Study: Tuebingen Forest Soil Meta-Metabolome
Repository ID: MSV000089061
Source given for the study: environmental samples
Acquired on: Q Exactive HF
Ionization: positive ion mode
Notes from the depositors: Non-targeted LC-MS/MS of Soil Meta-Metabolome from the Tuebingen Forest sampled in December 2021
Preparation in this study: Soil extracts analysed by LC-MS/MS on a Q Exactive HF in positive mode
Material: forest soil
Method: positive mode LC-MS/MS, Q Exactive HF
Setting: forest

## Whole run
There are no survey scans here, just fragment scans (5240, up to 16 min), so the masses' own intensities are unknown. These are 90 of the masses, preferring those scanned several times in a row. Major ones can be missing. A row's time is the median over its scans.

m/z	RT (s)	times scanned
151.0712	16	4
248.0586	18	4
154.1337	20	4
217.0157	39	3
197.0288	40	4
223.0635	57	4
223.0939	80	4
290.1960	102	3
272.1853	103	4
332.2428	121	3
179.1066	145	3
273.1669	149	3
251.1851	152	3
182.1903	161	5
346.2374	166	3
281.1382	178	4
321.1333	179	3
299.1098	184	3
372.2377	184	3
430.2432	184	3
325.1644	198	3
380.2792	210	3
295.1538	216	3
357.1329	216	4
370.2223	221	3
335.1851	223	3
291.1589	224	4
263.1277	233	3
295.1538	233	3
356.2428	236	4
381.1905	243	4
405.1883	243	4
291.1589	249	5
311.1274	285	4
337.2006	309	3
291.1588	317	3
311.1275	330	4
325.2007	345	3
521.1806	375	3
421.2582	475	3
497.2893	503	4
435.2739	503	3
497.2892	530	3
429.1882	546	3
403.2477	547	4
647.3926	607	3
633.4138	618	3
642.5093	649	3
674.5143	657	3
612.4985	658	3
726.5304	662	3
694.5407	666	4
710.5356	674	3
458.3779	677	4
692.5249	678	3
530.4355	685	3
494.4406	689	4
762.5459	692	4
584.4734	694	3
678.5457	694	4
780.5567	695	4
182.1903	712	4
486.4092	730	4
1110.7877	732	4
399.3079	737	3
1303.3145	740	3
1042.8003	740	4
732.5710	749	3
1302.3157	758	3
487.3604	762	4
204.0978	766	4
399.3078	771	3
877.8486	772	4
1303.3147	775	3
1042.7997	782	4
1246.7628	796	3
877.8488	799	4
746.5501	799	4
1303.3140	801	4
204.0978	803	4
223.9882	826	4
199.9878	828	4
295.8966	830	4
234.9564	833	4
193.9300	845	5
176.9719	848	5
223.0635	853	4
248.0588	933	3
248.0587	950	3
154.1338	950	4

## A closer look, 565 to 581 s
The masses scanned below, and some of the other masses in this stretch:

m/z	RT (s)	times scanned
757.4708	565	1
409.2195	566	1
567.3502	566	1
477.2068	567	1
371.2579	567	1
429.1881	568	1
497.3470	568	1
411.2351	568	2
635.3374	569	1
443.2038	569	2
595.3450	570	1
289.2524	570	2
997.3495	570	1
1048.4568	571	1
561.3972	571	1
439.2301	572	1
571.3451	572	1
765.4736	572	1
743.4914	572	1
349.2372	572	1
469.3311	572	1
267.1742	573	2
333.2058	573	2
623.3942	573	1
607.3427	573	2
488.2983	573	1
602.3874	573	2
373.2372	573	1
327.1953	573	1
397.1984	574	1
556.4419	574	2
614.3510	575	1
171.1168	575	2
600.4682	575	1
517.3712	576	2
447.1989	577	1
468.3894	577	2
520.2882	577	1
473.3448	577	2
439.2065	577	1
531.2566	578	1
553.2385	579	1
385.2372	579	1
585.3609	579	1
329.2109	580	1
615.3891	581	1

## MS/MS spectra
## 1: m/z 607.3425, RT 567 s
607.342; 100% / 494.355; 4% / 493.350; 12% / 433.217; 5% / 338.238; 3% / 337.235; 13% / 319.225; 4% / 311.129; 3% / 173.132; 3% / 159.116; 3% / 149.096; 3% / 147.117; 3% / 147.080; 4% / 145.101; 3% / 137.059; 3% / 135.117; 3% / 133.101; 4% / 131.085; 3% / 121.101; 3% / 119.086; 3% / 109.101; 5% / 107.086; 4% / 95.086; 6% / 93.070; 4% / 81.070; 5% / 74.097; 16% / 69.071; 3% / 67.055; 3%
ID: Small ions: 119.086 C9H11+, 109.101 C8H13+, 107.086 C8H11+, 95.086 C7H11+, 93.070 C7H9+, 81.070 C6H9+. No confident formula. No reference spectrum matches.

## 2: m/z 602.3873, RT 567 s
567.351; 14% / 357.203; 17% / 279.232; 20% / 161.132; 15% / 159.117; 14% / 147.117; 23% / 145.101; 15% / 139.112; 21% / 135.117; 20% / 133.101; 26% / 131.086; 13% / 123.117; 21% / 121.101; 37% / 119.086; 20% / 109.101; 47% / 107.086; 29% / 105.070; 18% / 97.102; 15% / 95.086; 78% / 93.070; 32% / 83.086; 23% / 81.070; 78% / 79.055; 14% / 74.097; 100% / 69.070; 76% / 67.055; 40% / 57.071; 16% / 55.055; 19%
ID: Mass differences fit H2O + NH3 to 567.351. Small ions: 161.132 C12H17+, 139.112 C9H15O+, 123.117 C9H15+, 119.086 C9H11+, 109.101 C8H13+, 107.086 C8H11+, 105.070 C8H9+, 97.102 C7H13+, 95.086 C7H11+, 93.070 C7H9+, 83.086 C6H11+, 81.070 C6H9+, 79.055 C6H7+. No confident formula. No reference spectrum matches.

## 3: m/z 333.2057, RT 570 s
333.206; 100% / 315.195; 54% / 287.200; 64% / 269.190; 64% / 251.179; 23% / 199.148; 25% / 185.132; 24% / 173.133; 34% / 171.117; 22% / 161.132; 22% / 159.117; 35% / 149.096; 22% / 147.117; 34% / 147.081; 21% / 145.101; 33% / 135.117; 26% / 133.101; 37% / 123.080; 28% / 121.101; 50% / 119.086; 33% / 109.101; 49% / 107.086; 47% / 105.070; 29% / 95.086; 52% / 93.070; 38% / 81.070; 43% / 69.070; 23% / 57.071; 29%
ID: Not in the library, but it fragments like 7-hydroxy-1,4a-dimethyl-9-oxo-7-propan-2-yl-2,3,4,4b,5,6,10,10a-octahydrophenanthrene-1-carboxylic acid (CC(C)C1(O)C=C2C(=O)CC3C(C)(C(=O)O)CCCC3(C)C2CC1) offset by -2.0157 = -H2. Likely C20H28O4, observed as [M+H]+. The formula is firmer than the structure.
Peak formulas, by exact mass: 69.070: C5H9+; 81.070: C6H9+; 93.070: C7H9+; 95.086: C7H11+; 105.070: C8H9+; 107.086: C8H11+; 109.101: C8H13+; 119.086: C9H11+; 123.080: C8H11O+; 161.132: C12H17+ (C8H12O4 lost); 185.132: C14H17+ (C6H12O4 lost); 199.148: C15H19+ (C5H10O4 lost); 251.179: C19H23+; 269.190: C19H25O+ (CH2O2 + H2O lost); 333.206: C20H29O4+ (precursor)

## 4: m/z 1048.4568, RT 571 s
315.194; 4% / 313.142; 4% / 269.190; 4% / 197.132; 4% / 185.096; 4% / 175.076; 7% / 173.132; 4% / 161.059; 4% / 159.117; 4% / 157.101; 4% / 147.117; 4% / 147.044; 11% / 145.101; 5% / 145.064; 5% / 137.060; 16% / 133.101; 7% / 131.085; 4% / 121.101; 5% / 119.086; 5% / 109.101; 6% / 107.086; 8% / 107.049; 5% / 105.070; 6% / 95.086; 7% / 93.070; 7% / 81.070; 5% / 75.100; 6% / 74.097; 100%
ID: Small ions: 137.060 C8H9O2+, 109.101 C8H13+, 107.086 C8H11+, 105.070 C8H9+, 95.086 C7H11+, 93.070 C7H9+. No confident formula. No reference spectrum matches.

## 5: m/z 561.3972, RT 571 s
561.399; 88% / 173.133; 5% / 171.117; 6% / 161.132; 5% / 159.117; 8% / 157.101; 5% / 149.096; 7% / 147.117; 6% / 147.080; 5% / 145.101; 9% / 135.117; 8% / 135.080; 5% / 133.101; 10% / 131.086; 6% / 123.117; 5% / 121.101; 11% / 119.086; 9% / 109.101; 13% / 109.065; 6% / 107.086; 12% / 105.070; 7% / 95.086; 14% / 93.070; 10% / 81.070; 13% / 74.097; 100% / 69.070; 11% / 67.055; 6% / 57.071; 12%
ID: Ion formula probably C28H58NaO9+. This ion alone may not settle the call.
Peak formulas, by exact mass: 57.071: C4H9+; 67.055: C5H7+; 69.070: C5H9+; 81.070: C6H9+; 93.070: C7H9+; 95.086: C7H11+; 105.070: C8H9+; 107.086: C8H11+; 109.065: C7H9O+; 109.101: C8H13+; 119.086: C9H11+; 123.117: C9H15+; 135.080: C9H11O+; 161.132: C12H17+; 561.399: C28H58NaO9+ (precursor)

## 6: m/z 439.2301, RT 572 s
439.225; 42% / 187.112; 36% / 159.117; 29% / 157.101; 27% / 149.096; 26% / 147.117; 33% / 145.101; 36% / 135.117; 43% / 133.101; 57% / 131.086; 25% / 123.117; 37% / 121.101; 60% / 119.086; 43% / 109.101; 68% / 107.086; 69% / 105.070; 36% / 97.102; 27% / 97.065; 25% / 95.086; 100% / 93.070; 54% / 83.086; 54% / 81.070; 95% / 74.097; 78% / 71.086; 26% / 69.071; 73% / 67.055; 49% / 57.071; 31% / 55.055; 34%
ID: Small ions: 123.117 C9H15+, 119.086 C9H11+, 109.101 C8H13+, 107.086 C8H11+, 105.070 C8H9+, 97.102 C7H13+, 97.065 C6H9O+, 95.086 C7H11+, 93.070 C7H9+, 83.086 C6H11+, 81.070 C6H9+. No confident formula. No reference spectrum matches.

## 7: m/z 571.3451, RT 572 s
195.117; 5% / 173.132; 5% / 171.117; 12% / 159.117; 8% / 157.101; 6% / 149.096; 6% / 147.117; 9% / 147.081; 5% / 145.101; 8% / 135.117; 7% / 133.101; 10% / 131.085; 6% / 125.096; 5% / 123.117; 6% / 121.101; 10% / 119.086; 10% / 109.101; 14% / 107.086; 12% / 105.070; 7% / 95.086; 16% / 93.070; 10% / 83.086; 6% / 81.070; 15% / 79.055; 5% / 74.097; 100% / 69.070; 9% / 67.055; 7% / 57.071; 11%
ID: Ion formula probably C26H47N6O8+. The call may need more than this one scan.
Peak formulas, by exact mass: 57.071: C4H9+; 67.055: C5H7+; 69.070: C5H9+; 74.097: C4H12N+; 79.055: C6H7+; 81.070: C6H9+; 83.086: C6H11+; 93.070: C7H9+; 95.086: C7H11+; 105.070: C8H9+; 107.086: C8H11+; 109.101: C8H13+; 119.086: C9H11+; 123.117: C9H15+; 125.096: C8H13O+; 195.117: C15H15+

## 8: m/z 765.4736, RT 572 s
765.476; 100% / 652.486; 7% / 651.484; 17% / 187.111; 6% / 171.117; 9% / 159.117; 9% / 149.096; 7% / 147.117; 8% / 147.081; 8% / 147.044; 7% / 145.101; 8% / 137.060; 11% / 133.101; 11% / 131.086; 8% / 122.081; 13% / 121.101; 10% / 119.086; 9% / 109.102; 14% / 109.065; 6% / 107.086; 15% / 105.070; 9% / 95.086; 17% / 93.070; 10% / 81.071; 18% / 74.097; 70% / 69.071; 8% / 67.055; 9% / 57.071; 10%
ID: Small ions: 137.060 C8H9O2+, 122.081 C4H12NO3+, 119.086 C9H11+, 109.102 C8H13+, 109.065 C7H9O+, 107.086 C8H11+, 105.070 C8H9+, 95.086 C7H11+, 93.070 C7H9+. No confident formula. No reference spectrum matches.

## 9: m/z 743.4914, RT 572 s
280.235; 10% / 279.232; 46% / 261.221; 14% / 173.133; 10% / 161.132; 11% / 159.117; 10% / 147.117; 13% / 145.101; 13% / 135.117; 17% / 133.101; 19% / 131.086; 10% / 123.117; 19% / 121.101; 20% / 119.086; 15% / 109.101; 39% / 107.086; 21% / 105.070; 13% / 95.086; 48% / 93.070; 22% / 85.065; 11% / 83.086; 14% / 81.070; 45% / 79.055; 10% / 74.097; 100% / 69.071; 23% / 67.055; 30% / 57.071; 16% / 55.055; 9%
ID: Small ions: 161.132 C12H17+, 123.117 C9H15+, 119.086 C9H11+, 109.101 C8H13+, 107.086 C8H11+, 105.070 C8H9+, 95.086 C7H11+, 93.070 C7H9+, 81.070 C6H9+. No confident formula. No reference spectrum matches.

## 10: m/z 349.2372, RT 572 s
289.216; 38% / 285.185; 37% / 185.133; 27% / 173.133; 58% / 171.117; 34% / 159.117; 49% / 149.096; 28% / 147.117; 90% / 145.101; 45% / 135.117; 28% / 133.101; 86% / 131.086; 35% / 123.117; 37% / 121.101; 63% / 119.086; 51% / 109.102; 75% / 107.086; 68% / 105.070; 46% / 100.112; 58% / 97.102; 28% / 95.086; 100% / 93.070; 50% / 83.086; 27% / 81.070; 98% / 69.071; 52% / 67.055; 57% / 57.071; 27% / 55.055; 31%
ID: C21H33O4+; most likely C21H32O4 as [M+H]+. No structure assigned.
Peak formulas, by exact mass: 55.055: C4H7+; 57.071: C4H9+; 67.055: C5H7+; 69.071: C5H9+; 81.070: C6H9+; 83.086: C6H11+; 93.070: C7H9+; 95.086: C7H11+; 97.102: C7H13+; 105.070: C8H9+; 107.086: C8H11+; 109.102: C8H13+; 119.086: C9H11+; 123.117: C9H15+; 185.133: C14H17+ (C7H16O4 lost); 285.185: C19H25O2+; 289.216: C19H29O2+ (C2H4O2 lost)

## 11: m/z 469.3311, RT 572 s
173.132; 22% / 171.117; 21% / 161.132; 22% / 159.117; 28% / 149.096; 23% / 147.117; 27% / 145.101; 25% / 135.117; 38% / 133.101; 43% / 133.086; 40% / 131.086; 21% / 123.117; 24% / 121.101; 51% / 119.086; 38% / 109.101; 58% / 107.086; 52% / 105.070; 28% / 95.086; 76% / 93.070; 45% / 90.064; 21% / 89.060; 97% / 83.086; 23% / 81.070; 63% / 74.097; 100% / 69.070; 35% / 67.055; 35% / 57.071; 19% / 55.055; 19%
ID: The ion is C30H45O4+. Likely class: Prenol lipids.
Peak formulas, by exact mass: 55.055: C4H7+; 57.071: C4H9+; 67.055: C5H7+; 69.070: C5H9+; 81.070: C6H9+; 83.086: C6H11+; 93.070: C7H9+; 95.086: C7H11+; 105.070: C8H9+; 107.086: C8H11+; 109.101: C8H13+; 119.086: C9H11+; 123.117: C9H15+; 161.132: C12H17+

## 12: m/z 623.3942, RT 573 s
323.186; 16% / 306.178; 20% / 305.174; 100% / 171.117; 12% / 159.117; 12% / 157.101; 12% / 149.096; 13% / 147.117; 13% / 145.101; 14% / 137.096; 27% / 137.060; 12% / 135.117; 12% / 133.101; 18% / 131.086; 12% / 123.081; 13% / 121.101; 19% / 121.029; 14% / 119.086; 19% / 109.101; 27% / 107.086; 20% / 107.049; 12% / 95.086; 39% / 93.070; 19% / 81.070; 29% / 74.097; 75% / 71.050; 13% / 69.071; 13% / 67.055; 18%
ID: Small ions: 137.096 C9H13O+, 123.081 C8H11O+, 119.086 C9H11+, 109.101 C8H13+, 107.086 C8H11+, 107.049 C7H7O+, 95.086 C7H11+, 93.070 C7H9+, 81.070 C6H9+. No confident formula. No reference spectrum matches.

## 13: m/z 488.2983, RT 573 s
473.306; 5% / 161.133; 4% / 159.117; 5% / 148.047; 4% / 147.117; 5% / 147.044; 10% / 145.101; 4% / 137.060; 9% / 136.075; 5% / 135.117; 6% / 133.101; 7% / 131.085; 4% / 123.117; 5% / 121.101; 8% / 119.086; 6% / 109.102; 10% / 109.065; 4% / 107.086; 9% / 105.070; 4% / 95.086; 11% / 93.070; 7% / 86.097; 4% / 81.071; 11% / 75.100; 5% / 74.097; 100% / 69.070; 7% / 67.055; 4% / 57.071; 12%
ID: The ion is C28H42NO6+.
Peak formulas, by exact mass: 57.071: C4H9+; 69.070: C5H9+; 81.071: C6H9+; 93.070: C7H9+; 95.086: C7H11+; 105.070: C8H9+; 107.086: C8H11+; 109.102: C8H13+; 119.086: C9H11+; 123.117: C9H15+; 137.060: C8H9O2+; 147.044: C9H7O2+; 161.133: C12H17+

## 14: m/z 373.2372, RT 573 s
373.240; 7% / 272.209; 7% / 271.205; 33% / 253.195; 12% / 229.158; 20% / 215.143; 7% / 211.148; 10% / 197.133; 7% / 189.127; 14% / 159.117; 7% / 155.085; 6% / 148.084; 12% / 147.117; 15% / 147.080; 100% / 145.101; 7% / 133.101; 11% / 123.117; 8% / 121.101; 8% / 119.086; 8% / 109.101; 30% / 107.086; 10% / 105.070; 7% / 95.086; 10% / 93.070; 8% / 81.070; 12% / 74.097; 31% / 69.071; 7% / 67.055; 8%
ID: Ion formula probably C23H33O4+.
Possible structures (probability): CC(=O)OC1=CC2=CCC3C(CCC4(C)C(OC(C)=O)CCC34)C2(C)CC1 as [M+H]+: 0.07; CC(=O)OC1=CCC2(C)C(CCC3C4CC=C(OC(C)=O)C4(C)CCC32)C1 as [M+H]+: 0.05; ALFADOLONE (aDOLONE) ACETATE, BP STANDARD, CC(=O)OCC(=O)C1CCC2C3CCC4CC(O)CCC4(C)C3C(=O)CC12C as [M+H-H2O]+: 0.05; not listed: 0.83
Peak formulas, by exact mass: 67.055: C5H7+; 69.071: C5H9+; 81.070: C6H9+; 93.070: C7H9+; 95.086: C7H11+; 105.070: C8H9+; 107.086: C8H11+; 109.101: C8H13+; 119.086: C9H11+; 123.117: C9H15+; 155.085: C12H11+; 189.127: C13H17O+ (C10H16O3 lost); 197.133: C15H17+ (C8H16O4 lost); 211.148: C16H19+ (C7H14O4 lost); 215.143: C15H19O+ (C8H14O3 lost); 229.158: C16H21O+ (C7H12O3 lost); 253.195: C19H25+ (C4H8O4 lost); 271.205: C19H27O+ (C4H6O3 lost); 373.240: C23H33O4+ (precursor)

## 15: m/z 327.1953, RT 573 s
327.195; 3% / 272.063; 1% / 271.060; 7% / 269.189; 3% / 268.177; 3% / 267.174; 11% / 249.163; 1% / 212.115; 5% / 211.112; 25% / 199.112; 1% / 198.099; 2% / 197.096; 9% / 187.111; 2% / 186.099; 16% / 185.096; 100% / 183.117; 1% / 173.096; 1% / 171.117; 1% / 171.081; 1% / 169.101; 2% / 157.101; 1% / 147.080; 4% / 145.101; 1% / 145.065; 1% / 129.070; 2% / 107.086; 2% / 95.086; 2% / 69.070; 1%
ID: The ion is C21H27O3+.
Peak formulas, by exact mass: 185.096: C13H13O+ (C8H14O2 lost); 197.096: C14H13O+ (C7H14O2 lost); 211.112: C15H15O+ (C6H12O2 lost); 267.174: C19H23O+ (C2H4O2 lost); 327.195: C21H27O3+ (precursor)

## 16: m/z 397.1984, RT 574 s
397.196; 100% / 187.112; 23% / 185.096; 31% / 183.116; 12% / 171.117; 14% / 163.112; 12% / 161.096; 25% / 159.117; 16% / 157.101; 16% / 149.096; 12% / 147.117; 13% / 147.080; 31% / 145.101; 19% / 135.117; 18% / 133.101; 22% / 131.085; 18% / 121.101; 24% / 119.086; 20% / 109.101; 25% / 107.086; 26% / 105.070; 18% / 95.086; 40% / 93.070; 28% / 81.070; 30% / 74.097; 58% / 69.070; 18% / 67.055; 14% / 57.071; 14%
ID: Small ions: 163.112 C11H15O+, 119.086 C9H11+, 109.101 C8H13+, 107.086 C8H11+, 105.070 C8H9+, 95.086 C7H11+, 93.070 C7H9+, 81.070 C6H9+. No confident formula. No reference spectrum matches.

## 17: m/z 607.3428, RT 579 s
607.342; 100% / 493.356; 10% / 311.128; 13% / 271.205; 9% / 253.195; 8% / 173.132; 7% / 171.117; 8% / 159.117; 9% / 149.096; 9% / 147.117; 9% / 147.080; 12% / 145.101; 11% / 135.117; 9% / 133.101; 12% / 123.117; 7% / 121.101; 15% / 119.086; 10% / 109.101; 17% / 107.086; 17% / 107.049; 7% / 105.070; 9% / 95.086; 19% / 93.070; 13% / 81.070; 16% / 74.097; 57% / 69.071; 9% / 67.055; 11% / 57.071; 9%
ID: Small ions: 123.117 C9H15+, 119.086 C9H11+, 109.101 C8H13+, 107.086 C8H11+, 107.049 C7H7O+, 105.070 C8H9+, 95.086 C7H11+, 93.070 C7H9+, 81.070 C6H9+. No confident formula. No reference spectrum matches.

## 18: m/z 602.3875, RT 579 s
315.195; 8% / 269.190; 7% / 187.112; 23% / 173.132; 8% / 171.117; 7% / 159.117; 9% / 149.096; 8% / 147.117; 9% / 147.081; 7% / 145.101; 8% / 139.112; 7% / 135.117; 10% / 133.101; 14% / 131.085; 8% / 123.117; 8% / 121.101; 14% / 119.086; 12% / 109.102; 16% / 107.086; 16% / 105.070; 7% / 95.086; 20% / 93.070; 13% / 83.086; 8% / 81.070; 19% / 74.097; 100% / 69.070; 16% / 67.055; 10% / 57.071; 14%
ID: Small ions: 139.112 C9H15O+, 123.117 C9H15+, 119.086 C9H11+, 109.102 C8H13+, 107.086 C8H11+, 105.070 C8H9+, 95.086 C7H11+, 93.070 C7H9+, 83.086 C6H11+, 81.070 C6H9+. No confident formula. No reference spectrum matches.

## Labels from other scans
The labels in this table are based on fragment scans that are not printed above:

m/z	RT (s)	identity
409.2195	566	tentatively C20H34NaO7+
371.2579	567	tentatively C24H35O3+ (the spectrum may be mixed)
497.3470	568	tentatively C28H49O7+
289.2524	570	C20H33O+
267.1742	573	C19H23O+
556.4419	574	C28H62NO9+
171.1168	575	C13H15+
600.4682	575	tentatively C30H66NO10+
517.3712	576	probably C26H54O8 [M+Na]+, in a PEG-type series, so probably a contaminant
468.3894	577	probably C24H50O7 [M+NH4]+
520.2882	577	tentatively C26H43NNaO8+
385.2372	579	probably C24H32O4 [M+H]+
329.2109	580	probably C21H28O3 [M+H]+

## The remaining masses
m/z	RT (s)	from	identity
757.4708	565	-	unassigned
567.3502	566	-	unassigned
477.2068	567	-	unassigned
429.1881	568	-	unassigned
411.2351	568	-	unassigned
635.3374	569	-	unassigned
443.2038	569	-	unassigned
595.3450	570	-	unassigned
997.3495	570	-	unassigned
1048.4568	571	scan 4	unassigned
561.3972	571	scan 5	tentatively C28H58NaO9+, in a PEG-type series, so probably a contaminant
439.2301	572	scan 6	unassigned
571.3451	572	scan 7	tentatively C26H47N6O8+
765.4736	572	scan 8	unassigned
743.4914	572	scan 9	unassigned
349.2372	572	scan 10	probably C21H32O4 [M+H]+
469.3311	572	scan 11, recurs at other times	C30H45O4+ (perhaps background, or a peak's tail)
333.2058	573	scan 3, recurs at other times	probably C20H28O4 [M+H]+ (perhaps background, or a peak's tail)
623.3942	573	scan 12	unassigned
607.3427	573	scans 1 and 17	unassigned
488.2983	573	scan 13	C28H42NO6+
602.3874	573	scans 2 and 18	unassigned
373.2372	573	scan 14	tentatively C23H33O4+
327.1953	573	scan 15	C21H27O3+
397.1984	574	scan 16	unassigned
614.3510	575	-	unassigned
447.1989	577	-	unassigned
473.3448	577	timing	probably [M+Na]+ of the molecule that gives 468.3894 (C24H50O7)
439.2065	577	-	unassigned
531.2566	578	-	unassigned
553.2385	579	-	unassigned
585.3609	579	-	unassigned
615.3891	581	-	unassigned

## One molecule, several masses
- At 577 s, 2 masses probably come from one molecule, C24H50O7: 468.3894 [M+NH4]+ and 473.3448 [M+Na]+.